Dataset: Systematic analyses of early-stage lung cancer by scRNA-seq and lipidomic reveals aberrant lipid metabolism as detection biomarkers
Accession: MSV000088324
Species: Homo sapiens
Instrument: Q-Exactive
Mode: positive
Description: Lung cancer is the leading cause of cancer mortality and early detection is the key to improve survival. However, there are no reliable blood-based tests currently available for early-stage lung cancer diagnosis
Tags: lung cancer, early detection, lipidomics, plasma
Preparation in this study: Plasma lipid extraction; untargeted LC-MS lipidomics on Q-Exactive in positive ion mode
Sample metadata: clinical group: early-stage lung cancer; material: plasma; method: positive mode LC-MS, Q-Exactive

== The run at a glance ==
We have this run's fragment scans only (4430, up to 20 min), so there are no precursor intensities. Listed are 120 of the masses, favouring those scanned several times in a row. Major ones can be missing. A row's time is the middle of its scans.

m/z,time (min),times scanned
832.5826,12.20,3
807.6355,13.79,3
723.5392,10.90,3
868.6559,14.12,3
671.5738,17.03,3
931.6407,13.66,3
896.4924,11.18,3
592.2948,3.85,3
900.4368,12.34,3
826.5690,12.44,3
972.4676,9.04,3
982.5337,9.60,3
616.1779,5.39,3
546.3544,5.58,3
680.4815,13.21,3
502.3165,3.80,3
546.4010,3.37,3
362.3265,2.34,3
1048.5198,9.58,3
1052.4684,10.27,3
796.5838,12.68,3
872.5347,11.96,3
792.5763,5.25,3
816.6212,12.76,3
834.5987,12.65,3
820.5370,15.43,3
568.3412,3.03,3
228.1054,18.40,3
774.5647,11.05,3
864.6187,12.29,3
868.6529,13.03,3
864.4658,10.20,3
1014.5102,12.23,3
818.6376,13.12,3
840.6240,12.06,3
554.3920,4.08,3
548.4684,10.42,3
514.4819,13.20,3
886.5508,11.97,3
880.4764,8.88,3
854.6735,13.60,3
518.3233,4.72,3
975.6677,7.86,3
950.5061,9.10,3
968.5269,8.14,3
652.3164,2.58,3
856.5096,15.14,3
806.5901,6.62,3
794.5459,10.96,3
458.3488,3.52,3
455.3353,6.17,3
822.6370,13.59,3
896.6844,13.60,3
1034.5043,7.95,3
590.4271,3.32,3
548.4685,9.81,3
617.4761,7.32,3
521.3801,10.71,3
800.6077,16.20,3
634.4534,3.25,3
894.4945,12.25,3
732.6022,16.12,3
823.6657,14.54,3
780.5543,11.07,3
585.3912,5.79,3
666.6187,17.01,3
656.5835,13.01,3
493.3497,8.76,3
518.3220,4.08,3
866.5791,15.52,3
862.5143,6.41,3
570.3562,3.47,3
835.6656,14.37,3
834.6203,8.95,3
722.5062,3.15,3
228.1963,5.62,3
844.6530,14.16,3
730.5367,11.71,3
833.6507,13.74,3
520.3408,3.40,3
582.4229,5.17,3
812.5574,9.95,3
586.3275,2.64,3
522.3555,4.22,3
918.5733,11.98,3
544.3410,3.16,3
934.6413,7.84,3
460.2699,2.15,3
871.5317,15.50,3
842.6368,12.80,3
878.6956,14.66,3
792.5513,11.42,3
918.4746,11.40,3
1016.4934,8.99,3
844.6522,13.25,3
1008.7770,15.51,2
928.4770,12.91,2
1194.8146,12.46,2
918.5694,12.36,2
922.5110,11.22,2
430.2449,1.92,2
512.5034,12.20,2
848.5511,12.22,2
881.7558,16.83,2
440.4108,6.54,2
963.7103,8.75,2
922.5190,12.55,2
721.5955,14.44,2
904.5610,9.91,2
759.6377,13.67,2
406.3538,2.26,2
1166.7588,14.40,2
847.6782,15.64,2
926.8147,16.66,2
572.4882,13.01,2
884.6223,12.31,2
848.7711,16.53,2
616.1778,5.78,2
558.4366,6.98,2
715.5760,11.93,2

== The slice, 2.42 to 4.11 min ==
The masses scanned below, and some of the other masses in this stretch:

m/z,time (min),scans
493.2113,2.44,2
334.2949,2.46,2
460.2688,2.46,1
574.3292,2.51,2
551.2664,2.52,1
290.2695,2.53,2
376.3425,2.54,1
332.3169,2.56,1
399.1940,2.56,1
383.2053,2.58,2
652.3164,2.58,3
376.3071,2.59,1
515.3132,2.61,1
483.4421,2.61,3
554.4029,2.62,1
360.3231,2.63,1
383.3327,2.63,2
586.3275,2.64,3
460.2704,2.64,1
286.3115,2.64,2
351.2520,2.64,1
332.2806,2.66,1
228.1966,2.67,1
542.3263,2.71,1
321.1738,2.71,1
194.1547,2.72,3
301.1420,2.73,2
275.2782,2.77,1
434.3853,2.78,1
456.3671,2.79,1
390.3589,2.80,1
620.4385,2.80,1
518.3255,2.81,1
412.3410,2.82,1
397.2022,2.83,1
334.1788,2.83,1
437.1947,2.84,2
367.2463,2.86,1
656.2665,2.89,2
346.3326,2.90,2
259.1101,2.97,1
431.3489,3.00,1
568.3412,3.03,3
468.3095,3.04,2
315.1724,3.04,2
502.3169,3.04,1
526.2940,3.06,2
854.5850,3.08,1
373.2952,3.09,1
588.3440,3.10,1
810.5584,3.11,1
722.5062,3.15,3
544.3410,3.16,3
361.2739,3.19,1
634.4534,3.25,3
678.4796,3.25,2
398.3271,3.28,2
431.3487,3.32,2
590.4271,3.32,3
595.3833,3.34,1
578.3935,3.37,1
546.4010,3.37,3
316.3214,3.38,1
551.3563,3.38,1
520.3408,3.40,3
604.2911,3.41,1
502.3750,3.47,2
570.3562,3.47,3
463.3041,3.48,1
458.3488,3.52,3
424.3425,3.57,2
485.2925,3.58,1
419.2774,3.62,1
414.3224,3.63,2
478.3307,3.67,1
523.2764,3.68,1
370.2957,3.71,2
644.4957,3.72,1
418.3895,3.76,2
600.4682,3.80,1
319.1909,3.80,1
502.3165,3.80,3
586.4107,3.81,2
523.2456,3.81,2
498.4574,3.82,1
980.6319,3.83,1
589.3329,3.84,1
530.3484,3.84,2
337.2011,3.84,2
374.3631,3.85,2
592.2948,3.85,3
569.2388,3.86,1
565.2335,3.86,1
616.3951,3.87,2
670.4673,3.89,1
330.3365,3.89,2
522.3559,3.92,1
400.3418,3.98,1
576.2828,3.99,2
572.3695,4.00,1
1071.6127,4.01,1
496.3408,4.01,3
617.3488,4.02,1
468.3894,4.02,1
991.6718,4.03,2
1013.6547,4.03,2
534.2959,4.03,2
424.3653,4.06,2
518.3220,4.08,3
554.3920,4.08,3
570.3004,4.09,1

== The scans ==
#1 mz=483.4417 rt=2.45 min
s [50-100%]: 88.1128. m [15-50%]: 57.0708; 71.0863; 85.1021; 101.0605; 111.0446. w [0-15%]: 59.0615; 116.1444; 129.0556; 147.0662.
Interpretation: C30H59O4+; most likely C30H58O4 as [M+H]+. No structure assigned. This scan alone may not settle the call.
Peaks: 57.0708: C4H9+; 71.0863: C5H11+; 85.1021: C6H13+; 101.0605: C5H9O2+; 111.0446: C6H7O2+; 129.0556: C6H9O3+; 147.0662: C6H11O4+

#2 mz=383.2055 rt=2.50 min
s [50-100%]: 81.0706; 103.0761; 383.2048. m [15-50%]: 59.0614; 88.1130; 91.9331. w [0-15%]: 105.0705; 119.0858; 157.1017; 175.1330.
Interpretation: [M+Na]+ of C18H32O7; best candidate, uncertain: Tributyl citrate, CCCCOC(=O)CC(O)(CC(=O)OCCCC)C(=O)OCCCC. This scan alone may not settle the call.
Possible structures for C18H32O7 [M+Na]+ (probability): Tributyl citrate, CCCCOC(=O)CC(O)(CC(=O)OCCCC)C(=O)OCCCC: 0.66; something else: 0.34
Peaks: 81.0706: C6H9+; 103.0761: C5H11O2+; 105.0705: C8H9+; 119.0858: C9H11+; 157.1017: C12H13+; 175.1330: C9H19O3+; 383.2048: C18H32NaO7+ precursor

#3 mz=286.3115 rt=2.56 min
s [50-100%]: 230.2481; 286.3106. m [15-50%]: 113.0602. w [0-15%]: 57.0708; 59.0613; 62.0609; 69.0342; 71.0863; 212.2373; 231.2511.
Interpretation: Ion formula probably C18H40NO+.
Peaks: 57.0708: C4H9+; 62.0609: C2H8NO+; 71.0863: C5H11+; 212.2373: C14H30N+ loss of C4H10O; 230.2481: C14H32NO+ loss of C4H8; 286.3106: C18H40NO+ precursor

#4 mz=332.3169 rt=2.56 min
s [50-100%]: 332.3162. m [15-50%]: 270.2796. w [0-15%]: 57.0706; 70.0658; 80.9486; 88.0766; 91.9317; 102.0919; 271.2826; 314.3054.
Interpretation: C19H42NO3+; most likely C19H41NO3 as [M+H]+. No structure assigned. Class: Organonitrogen compounds.
Possible structures for C19H41NO3 [M+H]+ (probability): CCCCCCCCCCCCCN(CCO)CCOCCO (in silico): 0.20; something else: 0.80
Peaks: 57.0706: C4H9+; 70.0658: C4H8N+; 88.0766: C4H10NO+; 102.0919: C5H12NO+; 270.2796: C17H36NO+ loss of C2H6O2; 314.3054: C19H40NO2+ loss of H2O; 332.3162: C19H42NO3+ precursor

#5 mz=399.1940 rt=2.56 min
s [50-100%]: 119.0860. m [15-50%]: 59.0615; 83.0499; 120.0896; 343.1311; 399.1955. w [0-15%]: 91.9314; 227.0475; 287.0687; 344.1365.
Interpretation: Candidate ion formulas, none certain: C22H27N2O5+ 0.09. Neutral losses: C4H8 to 343.1311. Fragments with one fitting formula: 119.0860 C9H11+, 59.0615 C2H7N2+.

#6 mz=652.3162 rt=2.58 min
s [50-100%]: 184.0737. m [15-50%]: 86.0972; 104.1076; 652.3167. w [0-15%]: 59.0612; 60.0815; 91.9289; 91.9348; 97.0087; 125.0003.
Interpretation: Fragments with one fitting formula: 104.1076 C5H14NO+, 86.0972 C5H12N+, 60.0815 C3H10N+. Possible markers: 104.1076 (choline).

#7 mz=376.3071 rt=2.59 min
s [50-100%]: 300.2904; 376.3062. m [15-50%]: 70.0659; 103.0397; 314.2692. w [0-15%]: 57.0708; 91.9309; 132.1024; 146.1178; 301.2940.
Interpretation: C20H42NO5+; most likely C20H41NO5 as [M+H]+. No structure assigned.
Peaks: 57.0708: C4H9+; 70.0659: C4H8N+; 103.0397: C4H7O3+; 132.1024: C6H14NO2+; 146.1178: C7H16NO2+; 300.2904: C18H38NO2+ loss of C2H4O3; 314.2692: C18H36NO3+ loss of C2H6O2; 376.3062: C20H42NO5+ precursor

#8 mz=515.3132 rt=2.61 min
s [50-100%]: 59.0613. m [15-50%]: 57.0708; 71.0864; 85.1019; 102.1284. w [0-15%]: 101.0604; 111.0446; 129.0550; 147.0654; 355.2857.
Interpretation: Candidate ion formulas, none certain: C29H43N2O6+ 0.13. Fragments with one fitting formula: 102.1284 C6H16N+, 85.1019 C6H13+, 71.0864 C5H11+, 59.0613 C2H7N2+, 57.0708 C4H9+.

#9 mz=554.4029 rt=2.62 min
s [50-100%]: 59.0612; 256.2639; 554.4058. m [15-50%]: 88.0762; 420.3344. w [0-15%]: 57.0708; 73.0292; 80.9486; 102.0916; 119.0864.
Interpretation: Fragments with one fitting formula: 119.0864 C9H11+, 88.0762 C4H10NO+, 73.0292 C3H5O2+, 59.0612 C2H7N2+, 57.0708 C4H9+.

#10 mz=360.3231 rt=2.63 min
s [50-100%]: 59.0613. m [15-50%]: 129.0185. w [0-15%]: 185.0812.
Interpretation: Candidate ion formulas, none certain: C19H42N3O3+ 0.38. Fragments with one fitting formula: 59.0613 C2H7N2+.

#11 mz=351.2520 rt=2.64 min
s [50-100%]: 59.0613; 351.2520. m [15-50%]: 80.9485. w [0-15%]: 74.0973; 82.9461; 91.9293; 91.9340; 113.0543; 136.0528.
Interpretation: Ion formula probably C21H35O4+. This scan alone may not settle the call. Some main peaks are unassigned, so the spectrum may be mixed.

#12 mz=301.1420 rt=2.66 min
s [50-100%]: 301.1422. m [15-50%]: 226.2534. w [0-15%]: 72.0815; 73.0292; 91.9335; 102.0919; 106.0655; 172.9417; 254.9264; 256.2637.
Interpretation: Fragments with one fitting formula: 106.0655 C7H8N+, 73.0292 C3H5O2+, 72.0815 C4H10N+.

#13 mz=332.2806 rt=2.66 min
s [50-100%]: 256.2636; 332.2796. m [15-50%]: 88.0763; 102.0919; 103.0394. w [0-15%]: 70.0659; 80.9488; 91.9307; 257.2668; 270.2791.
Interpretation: Ion formula probably C18H38NO4+.
Peaks: 70.0659: C4H8N+; 88.0763: C4H10NO+; 102.0919: C5H12NO+; 103.0394: C4H7O3+; 256.2636: C16H34NO+ loss of C2H4O3; 270.2791: C17H36NO+ loss of CH2O3; 332.2796: C18H38NO4+ precursor

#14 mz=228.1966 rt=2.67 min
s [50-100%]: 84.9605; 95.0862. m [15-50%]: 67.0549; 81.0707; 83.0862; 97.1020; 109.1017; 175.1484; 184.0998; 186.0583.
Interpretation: C13H26NO2+; most likely C13H25NO2 as [M+H]+. No structure assigned.
Peaks: 67.0549: C5H7+; 81.0707: C6H9+; 83.0862: C6H11+; 95.0862: C7H11+; 97.1020: C7H13+; 109.1017: C8H13+; 175.1484: C13H19+ loss of 2 H2O + NH3

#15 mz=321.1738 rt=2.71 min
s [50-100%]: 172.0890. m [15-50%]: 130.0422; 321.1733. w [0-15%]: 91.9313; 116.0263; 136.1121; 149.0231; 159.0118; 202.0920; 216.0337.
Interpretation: Ion formula probably C18H26ClN2O+.
Possible structures for C18H25ClN2O [M+H]+ (probability): Cc1ccccc1NC(=O)CCN1CCCC2CC(Cl)CC21: 0.22; something else: 0.78
Peaks: 116.0263: C5H7ClN+; 130.0422: C6H9ClN+; 136.1121: C9H14N+; 172.0890: C9H15ClN+; 321.1733: C18H26ClN2O+ precursor

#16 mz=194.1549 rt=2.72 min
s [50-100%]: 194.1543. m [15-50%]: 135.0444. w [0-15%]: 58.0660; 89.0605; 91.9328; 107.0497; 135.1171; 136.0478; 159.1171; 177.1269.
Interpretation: C12H20NO+; most likely C12H19NO as [M+H]+. No structure assigned.

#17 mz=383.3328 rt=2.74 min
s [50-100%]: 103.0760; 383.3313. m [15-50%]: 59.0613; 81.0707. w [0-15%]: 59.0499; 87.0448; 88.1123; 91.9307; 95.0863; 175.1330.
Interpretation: Ion formula probably C27H43O+. This spectrum alone may not be enough to confirm it.

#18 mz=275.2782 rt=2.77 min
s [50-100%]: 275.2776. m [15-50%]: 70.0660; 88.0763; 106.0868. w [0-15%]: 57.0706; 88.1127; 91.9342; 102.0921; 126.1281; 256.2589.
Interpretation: Ion formula probably C16H36NO2+. What was isolated is the M+1 isotope of that ion.

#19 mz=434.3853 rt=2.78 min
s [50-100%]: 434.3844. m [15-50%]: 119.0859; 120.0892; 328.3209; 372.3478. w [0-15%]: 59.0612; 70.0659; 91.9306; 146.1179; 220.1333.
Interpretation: Ion formula probably C24H52NO5+.
Possible structures for C24H51NO5 [M+H]+ (probability): CCCCCCCCCCCCCCN(CCOCCO)CCOCCOCCO (in silico): 0.22; something else: 0.78
Peaks: 70.0659: C4H8N+; 119.0859: C9H11+; 146.1179: C7H16NO2+; 328.3209: C20H42NO2+; 372.3478: C22H46NO3+ loss of C2H6O2; 434.3844: C24H52NO5+ precursor

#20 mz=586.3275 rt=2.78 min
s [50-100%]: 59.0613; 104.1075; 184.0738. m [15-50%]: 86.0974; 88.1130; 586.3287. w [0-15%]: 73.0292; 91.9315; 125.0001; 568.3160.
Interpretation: Candidate ion formulas, none certain: C35H44N3O5+ 0.29. Fragments with one fitting formula: 104.1075 C5H14NO+, 88.1130 C5H14N+, 86.0974 C5H12N+, 73.0292 C3H5O2+, 59.0613 C2H7N2+. Possible markers: 104.1075 (choline).

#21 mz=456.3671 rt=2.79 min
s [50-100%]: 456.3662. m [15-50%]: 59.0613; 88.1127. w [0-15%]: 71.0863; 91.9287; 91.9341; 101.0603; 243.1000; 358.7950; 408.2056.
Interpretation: Fragments with one fitting formula: 88.1127 C5H14N+, 71.0863 C5H11+, 59.0613 C2H7N2+.

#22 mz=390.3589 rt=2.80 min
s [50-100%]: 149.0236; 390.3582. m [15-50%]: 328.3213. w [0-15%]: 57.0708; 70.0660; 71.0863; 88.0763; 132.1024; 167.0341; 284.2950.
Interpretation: The ion is C22H48NO4+.

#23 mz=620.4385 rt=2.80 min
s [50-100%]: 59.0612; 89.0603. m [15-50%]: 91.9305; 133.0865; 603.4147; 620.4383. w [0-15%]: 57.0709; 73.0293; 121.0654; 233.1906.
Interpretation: The ion is C32H62NO10+.
Peaks: 57.0709: C4H9+; 73.0293: C3H5O2+; 89.0603: C4H9O2+; 121.0654: C8H9O+; 133.0865: C6H13O3+; 233.1906: C16H25O+; 603.4147: C32H59O10+ loss of NH3; 620.4383: C32H62NO10+ precursor

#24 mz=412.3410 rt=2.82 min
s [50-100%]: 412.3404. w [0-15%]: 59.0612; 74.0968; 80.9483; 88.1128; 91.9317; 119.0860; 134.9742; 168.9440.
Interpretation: The ion is C22H47NNaO4+. This ion alone may not settle the call.

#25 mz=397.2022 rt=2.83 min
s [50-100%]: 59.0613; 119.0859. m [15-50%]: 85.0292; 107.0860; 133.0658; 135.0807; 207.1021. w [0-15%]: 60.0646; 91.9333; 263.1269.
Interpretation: C24H29O5+; most likely C24H28O5 as [M+H]+. No structure assigned.
Peaks: 85.0292: C4H5O2+; 107.0860: C8H11+; 119.0859: C9H11+; 133.0658: C9H9O+; 135.0807: C9H11O+; 207.1021: C12H15O3+

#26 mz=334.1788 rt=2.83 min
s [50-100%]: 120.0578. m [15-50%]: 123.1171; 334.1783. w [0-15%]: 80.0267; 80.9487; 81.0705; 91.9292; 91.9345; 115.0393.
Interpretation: C16H29ClNO4+; most likely C16H28ClNO4 as [M+H]+. No structure assigned.
Possible structures for C16H28ClNO4 [M+H]+ (probability): CC1(C)CC(OC(=O)CCCC(=O)O)CC(C)(C)N1CCCl (in silico): 0.14; something else: 0.86
Peaks: 81.0705: C6H9+; 115.0393: C5H7O3+; 120.0578: C5H11ClN+; 123.1171: C9H15+; 334.1783: C16H29ClNO4+ precursor

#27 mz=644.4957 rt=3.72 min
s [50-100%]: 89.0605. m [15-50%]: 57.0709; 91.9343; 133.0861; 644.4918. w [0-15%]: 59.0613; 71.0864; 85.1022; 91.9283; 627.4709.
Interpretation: C32H70NO11+; most likely C32H66O11 as [M+NH4]+. No structure assigned. Class: Organooxygen compounds.
Possible structures for C32H66O11 [M+NH4]+ (probability): CCCCCCCCCCCCOCCOCCOCCOCCOCCOCCOCCOCCOCCOCCO: 0.53; something else: 0.47
Peaks: 57.0709: C4H9+; 71.0864: C5H11+; 85.1022: C6H13+; 89.0605: C4H9O2+; 133.0861: C6H13O3+; 627.4709: C32H67O11+ loss of NH3; 644.4918: C32H70NO11+ precursor

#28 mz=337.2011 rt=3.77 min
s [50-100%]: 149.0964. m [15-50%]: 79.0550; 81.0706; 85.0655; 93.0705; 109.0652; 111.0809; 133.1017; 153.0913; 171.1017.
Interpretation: C19H29O5+; most likely C19H28O5 as [M+H]+. No structure assigned.
Peaks: 79.0550: C6H7+; 81.0706: C6H9+; 85.0655: C5H9O+; 93.0705: C7H9+; 109.0652: C7H9O+; 111.0809: C7H11O+; 133.1017: C10H13+; 149.0964: C10H13O+; 153.0913: C9H13O2+; 171.1017: C9H15O3+

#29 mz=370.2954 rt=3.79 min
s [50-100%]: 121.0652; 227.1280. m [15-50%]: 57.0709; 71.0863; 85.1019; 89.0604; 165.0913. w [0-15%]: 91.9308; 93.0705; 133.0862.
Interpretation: C21H40NO4+; most likely C21H36O4 as [M+NH4]+. No structure assigned.
Peaks: 57.0709: C4H9+; 71.0863: C5H11+; 85.1019: C6H13+; 93.0705: C7H9+; 121.0652: C8H9O+; 165.0913: C10H13O2+; 227.1280: C12H19O4+

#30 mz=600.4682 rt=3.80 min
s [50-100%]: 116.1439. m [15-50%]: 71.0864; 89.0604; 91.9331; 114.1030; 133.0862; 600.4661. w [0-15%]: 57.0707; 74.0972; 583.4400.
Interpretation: The ion is C30H66NO10+.
Peaks: 57.0707: C4H9+; 71.0864: C5H11+; 89.0604: C4H9O2+; 133.0862: C6H13O3+; 583.4400: C30H63O10+ loss of NH3; 600.4661: C30H66NO10+ precursor

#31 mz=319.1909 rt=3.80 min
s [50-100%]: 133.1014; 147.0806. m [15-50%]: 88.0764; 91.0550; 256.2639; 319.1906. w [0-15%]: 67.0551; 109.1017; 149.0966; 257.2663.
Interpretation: The ion is C19H27O4+. This ion alone may not settle the call.
Peaks: 67.0551: C5H7+; 91.0550: C7H7+; 109.1017: C8H13+; 133.1014: C10H13+; 147.0806: C10H11O+; 149.0966: C10H13O+; 319.1906: C19H27O4+ precursor

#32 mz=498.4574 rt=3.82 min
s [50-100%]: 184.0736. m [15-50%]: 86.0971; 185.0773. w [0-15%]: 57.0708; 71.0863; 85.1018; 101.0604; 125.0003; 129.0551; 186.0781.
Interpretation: Fragments with one fitting formula: 86.0971 C5H12N+, 85.1018 C6H13+, 71.0863 C5H11+, 57.0708 C4H9+.

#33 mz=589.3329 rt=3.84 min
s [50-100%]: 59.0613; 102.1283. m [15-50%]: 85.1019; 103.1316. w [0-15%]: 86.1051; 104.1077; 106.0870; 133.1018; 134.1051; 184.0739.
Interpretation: Fragments with one fitting formula: 133.1018 C10H13+, 106.0870 C4H12NO2+, 104.1077 C5H14NO+, 102.1283 C6H16N+, 85.1019 C6H13+, 59.0613 C2H7N2+.

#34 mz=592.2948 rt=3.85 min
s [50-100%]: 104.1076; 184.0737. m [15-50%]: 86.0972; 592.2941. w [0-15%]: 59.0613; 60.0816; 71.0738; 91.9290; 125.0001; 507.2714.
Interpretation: Fragments with one fitting formula: 104.1076 C5H14NO+, 86.0972 C5H12N+, 60.0816 C3H10N+, 59.0613 C2H7N2+. Possible markers: 104.1076 (choline).

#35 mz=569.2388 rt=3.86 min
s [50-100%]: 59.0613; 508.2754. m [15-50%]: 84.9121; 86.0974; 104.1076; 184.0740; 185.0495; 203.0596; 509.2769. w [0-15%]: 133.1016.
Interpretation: Fragments with one fitting formula: 133.1016 C10H13+, 104.1076 C5H14NO+, 86.0974 C5H12N+, 59.0613 C2H7N2+. Possible markers: 104.1076 (choline).

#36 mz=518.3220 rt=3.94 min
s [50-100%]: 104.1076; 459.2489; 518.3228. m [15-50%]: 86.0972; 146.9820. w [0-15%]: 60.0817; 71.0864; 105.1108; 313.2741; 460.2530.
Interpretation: C24H50NO7P, seen as [M+Na]+: LPC 16:0. (lysophosphatidylcholine).
Peaks: 60.0817: C3H10N+; 71.0864: C5H11+; 86.0972: C5H12N+; 104.1076: C5H14NO+; 146.9820: C2H5NaO4P+; 313.2741: C19H37O3+; 459.2489: C21H41NaO7P+ loss of C3H9N; 518.3228: C24H50NNaO7P+ precursor

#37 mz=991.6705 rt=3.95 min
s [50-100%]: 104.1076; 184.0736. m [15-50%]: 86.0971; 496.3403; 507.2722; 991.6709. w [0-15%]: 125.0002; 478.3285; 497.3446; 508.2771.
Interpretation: Elutes with scan 36, and together they fit one molecule, C24H50NO7P, as [M+Na]+ there and [2M+H]+ here. That would make the ion C48H101N2O14P2+.
Peaks: 86.0971: C5H12N+; 104.1076: C5H14NO+; 125.0002: C2H6O4P+; 184.0736: C5H15NO4P+; 496.3403: C24H51NO7P+; 991.6709: C48H101N2O14P2+ precursor

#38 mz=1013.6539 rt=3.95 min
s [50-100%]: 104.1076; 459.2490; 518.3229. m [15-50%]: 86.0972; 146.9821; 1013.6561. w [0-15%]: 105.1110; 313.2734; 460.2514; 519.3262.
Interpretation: Elutes with scan 36, and the two masses fit one molecule, C24H50NO7P, as [M+Na]+ there and [2M+Na]+ here. That would make the ion C48H100N2NaO14P2+.
Peaks: 86.0972: C5H12N+; 104.1076: C5H14NO+; 1013.6561: C48H100N2NaO14P2+ precursor

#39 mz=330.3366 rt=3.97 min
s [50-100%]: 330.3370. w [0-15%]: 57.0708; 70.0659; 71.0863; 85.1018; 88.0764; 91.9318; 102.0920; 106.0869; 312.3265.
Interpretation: The ion is C20H44NO2+.
Peaks: 57.0708: C4H9+; 71.0863: C5H11+; 85.1018: C6H13+; 312.3265: C20H42NO+ loss of H2O; 330.3370: C20H44NO2+ precursor

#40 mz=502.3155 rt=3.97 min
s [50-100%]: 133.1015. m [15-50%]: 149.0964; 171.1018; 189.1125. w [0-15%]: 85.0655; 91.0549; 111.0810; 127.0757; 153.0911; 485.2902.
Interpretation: Level 3: C29H40O6 | [M+NH4]+ | CCCc1ccc(C2OC(C(O)CO)C3OC(c4ccc(CCC)cc4)OC(CCC)C3O2)cc1 or isomer.
Peaks: 85.0655: C5H9O+; 91.0549: C7H7+; 133.1015: C10H13+; 149.0964: C10H13O+; 153.0911: C9H13O2+; 171.1018: C9H15O3+; 189.1125: C9H17O4+; 485.2902: C29H41O6+ loss of NH3

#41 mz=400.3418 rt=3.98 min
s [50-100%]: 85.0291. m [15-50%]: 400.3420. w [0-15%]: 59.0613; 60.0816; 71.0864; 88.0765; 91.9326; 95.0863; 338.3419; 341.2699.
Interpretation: CAR 16:0, C23H45NO4, [M+H]+; acylcarnitine by its class-specific fragments. Branching and the place of the chain on the backbone are not determined.
Peaks: 60.0816: C3H10N+; 85.0291: C4H5O2+; 88.0765: C4H10NO+; 338.3419: C22H44NO+ loss of CH2O3; 341.2699: C20H37O4+ loss of C3H9N; 400.3420: C23H46NO4+ precursor

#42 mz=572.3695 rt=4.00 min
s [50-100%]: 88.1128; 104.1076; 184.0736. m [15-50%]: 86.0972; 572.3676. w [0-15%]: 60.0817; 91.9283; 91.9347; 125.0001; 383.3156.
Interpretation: Lipid: LPC 22:4 (C30H54NO7P, [M+H]+). Double-bond position and branching are not determined.
Peaks: 60.0817: C3H10N+; 86.0972: C5H12N+; 88.1128: C5H14N+; 104.1076: C5H14NO+; 125.0001: C2H6O4P+; 184.0736: C5H15NO4P+; 383.3156: C23H43O4+; 572.3676: C30H55NO7P+ precursor

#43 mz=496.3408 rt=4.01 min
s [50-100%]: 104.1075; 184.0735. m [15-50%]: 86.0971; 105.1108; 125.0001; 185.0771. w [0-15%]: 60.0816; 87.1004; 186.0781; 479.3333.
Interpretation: Level 3: LPC 16:0 | C24H50NO7P | [M+H]+.
Peaks: 60.0816: C3H10N+; 86.0971: C5H12N+; 104.1075: C5H14NO+; 125.0001: C2H6O4P+; 184.0735: C5H15NO4P+

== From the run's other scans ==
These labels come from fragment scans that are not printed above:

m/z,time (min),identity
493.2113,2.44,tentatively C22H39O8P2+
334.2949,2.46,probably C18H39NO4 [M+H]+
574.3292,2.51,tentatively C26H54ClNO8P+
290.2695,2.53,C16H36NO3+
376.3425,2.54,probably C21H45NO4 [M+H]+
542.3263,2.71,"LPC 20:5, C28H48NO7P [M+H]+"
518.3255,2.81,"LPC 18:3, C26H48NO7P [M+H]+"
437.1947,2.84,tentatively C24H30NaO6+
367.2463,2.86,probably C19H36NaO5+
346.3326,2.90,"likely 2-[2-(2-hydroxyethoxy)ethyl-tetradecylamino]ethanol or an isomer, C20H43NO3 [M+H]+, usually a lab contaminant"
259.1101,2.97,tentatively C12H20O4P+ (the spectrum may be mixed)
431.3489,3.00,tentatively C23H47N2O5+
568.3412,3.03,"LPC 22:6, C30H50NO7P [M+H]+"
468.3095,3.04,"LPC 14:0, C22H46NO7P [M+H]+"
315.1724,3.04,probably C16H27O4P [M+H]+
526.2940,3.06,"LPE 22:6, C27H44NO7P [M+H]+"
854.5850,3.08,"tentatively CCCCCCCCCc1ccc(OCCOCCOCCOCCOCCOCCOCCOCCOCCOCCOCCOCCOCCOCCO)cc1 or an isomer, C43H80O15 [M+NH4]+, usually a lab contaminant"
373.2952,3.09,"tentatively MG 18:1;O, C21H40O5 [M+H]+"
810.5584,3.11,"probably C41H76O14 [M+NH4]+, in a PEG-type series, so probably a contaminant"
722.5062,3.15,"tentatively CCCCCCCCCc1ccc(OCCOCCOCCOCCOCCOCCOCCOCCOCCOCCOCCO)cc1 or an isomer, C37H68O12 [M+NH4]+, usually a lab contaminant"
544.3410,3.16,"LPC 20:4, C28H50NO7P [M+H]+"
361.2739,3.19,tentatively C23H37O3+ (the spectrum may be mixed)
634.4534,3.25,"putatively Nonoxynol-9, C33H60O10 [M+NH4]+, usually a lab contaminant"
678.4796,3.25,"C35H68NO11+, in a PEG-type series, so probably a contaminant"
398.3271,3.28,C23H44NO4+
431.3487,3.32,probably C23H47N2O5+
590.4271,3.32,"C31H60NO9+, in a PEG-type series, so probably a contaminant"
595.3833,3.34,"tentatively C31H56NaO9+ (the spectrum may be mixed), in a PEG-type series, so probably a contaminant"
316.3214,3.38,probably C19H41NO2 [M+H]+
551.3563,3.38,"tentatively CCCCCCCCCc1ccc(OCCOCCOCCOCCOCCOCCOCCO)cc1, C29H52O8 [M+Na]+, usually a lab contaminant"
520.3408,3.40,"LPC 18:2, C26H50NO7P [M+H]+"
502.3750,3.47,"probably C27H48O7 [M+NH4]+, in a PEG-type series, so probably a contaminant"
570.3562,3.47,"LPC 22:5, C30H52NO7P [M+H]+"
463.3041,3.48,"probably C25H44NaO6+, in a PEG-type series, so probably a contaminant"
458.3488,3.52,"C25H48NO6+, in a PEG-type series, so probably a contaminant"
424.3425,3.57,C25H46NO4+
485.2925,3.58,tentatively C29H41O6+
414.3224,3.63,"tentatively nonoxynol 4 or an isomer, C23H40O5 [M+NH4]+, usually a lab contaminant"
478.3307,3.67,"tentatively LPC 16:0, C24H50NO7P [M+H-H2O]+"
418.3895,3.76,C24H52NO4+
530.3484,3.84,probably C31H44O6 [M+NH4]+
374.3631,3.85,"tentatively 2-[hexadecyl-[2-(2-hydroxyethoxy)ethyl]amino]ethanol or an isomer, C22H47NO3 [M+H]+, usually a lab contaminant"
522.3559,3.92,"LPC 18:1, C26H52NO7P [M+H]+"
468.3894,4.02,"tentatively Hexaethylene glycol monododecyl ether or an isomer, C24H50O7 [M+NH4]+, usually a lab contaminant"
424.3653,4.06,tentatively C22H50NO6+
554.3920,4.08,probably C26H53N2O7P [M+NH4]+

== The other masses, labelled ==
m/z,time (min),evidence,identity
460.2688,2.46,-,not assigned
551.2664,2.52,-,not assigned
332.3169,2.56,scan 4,probably C19H41NO3 [M+H]+
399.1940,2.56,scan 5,not assigned
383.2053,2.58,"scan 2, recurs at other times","tentatively Tributyl citrate, C18H32O7 [M+Na]+, usually a lab contaminant (perhaps background, or a peak's tail)"
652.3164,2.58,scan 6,not assigned
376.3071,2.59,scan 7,probably C20H41NO5 [M+H]+
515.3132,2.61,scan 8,not assigned
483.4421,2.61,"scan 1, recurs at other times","probably C30H58O4 [M+H]+ (perhaps background, or a peak's tail)"
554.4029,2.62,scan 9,not assigned
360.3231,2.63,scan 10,not assigned
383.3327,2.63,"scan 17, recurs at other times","tentatively C27H43O+ (perhaps background, or a peak's tail)"
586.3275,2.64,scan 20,not assigned
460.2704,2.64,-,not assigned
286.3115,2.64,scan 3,tentatively C18H40NO+
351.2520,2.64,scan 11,tentatively C21H35O4+ (the spectrum may be mixed)
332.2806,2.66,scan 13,tentatively C18H38NO4+
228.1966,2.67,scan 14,probably C13H25NO2 [M+H]+
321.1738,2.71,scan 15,tentatively C18H26ClN2O+
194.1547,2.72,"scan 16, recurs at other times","probably C12H19NO [M+H]+ (perhaps background, or a peak's tail)"
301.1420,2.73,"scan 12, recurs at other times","not assigned (perhaps background, or a peak's tail)"
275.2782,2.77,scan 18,perhaps an isotope peak of C16H36NO2+
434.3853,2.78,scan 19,tentatively C24H52NO5+
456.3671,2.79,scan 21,not assigned
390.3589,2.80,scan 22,probably C22H48NO4+
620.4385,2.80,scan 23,C32H62NO10+
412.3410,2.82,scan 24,probably C22H47NNaO4+
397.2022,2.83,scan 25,probably C24H28O5 [M+H]+
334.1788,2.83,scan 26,probably C16H28ClNO4 [M+H]+
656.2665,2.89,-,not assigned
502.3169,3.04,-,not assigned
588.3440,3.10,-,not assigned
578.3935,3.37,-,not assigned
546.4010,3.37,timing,"probably [M+NH4]+ of the molecule that gives 551.3563 (tentatively CCCCCCCCCc1ccc(OCCOCCOCCOCCOCCOCCOCCO)cc1), usually a lab contaminant"
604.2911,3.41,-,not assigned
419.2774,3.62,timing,"probably [M+Na]+ of the molecule that gives 414.3224 (tentatively nonoxynol 4 or an isomer), usually a lab contaminant"
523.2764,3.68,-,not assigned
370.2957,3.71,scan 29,"probably C21H36O4 [M+NH4]+, in a PEG-type series, so probably a contaminant"
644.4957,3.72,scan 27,probably C32H66O11 [M+NH4]+
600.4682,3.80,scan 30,C30H66NO10+
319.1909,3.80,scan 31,probably C19H27O4+
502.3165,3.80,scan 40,"tentatively CCCc1ccc(C2OC(C(O)CO)C3OC(c4ccc(CCC)cc4)OC(CCC)C3O2)cc1 or an isomer, C29H40O6 [M+NH4]+"
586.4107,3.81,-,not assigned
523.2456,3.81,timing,probably [M+K]+ of the molecule that gives 502.3165 (C29H40O6)
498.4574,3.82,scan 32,not assigned
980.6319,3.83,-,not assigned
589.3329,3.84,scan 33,not assigned
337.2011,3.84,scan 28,probably C19H28O5 [M+H]+
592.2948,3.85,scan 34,not assigned
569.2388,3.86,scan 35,not assigned
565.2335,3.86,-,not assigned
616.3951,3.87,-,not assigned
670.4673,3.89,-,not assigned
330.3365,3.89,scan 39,C20H44NO2+
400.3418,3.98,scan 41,"CAR 16:0, C23H45NO4 [M+H]+"
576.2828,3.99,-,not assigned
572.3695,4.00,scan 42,"LPC 22:4, C30H54NO7P [M+H]+"
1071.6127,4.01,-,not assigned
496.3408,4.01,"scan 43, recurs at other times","LPC 16:0, C24H50NO7P [M+H]+ (perhaps background, or a peak's tail)"
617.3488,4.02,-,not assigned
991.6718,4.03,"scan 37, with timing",probably [2M+H]+ of the molecule that gives 518.3220 (putatively LPC 16:0)
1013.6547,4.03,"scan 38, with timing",probably [2M+Na]+ of the molecule that gives 518.3220 (putatively LPC 16:0)
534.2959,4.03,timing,probably [M+K]+ of the molecule that gives 518.3220 (putatively LPC 16:0)
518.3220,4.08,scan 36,"putatively LPC 16:0, C24H50NO7P [M+Na]+"
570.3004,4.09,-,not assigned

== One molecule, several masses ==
- At 3.38 min, 2 masses probably come from one molecule, tentatively CCCCCCCCCc1ccc(OCCOCCOCCOCCOCCOCCOCCO)cc1 (C29H52O8), usually a lab contaminant: 551.3563 [M+Na]+ and 546.4010 [M+NH4]+.
- At 3.63 min, 2 masses probably come from one molecule, tentatively nonoxynol 4 or an isomer (C23H40O5), usually a lab contaminant: 414.3224 [M+NH4]+ and 419.2774 [M+Na]+.
- At 3.80 min, 2 masses probably come from one molecule, tentatively CCCc1ccc(C2OC(C(O)CO)C3OC(c4ccc(CCC)cc4)OC(CCC)C3O2)cc1 or an isomer (C29H40O6): 502.3165 [M+NH4]+ and 523.2456 [M+K]+.
- At 4.08 min, 4 masses probably come from one molecule, putatively LPC 16:0 (C24H50NO7P): 518.3220 [M+Na]+, 534.2959 [M+K]+, 991.6718 [2M+H]+ and 1013.6547 [2M+Na]+.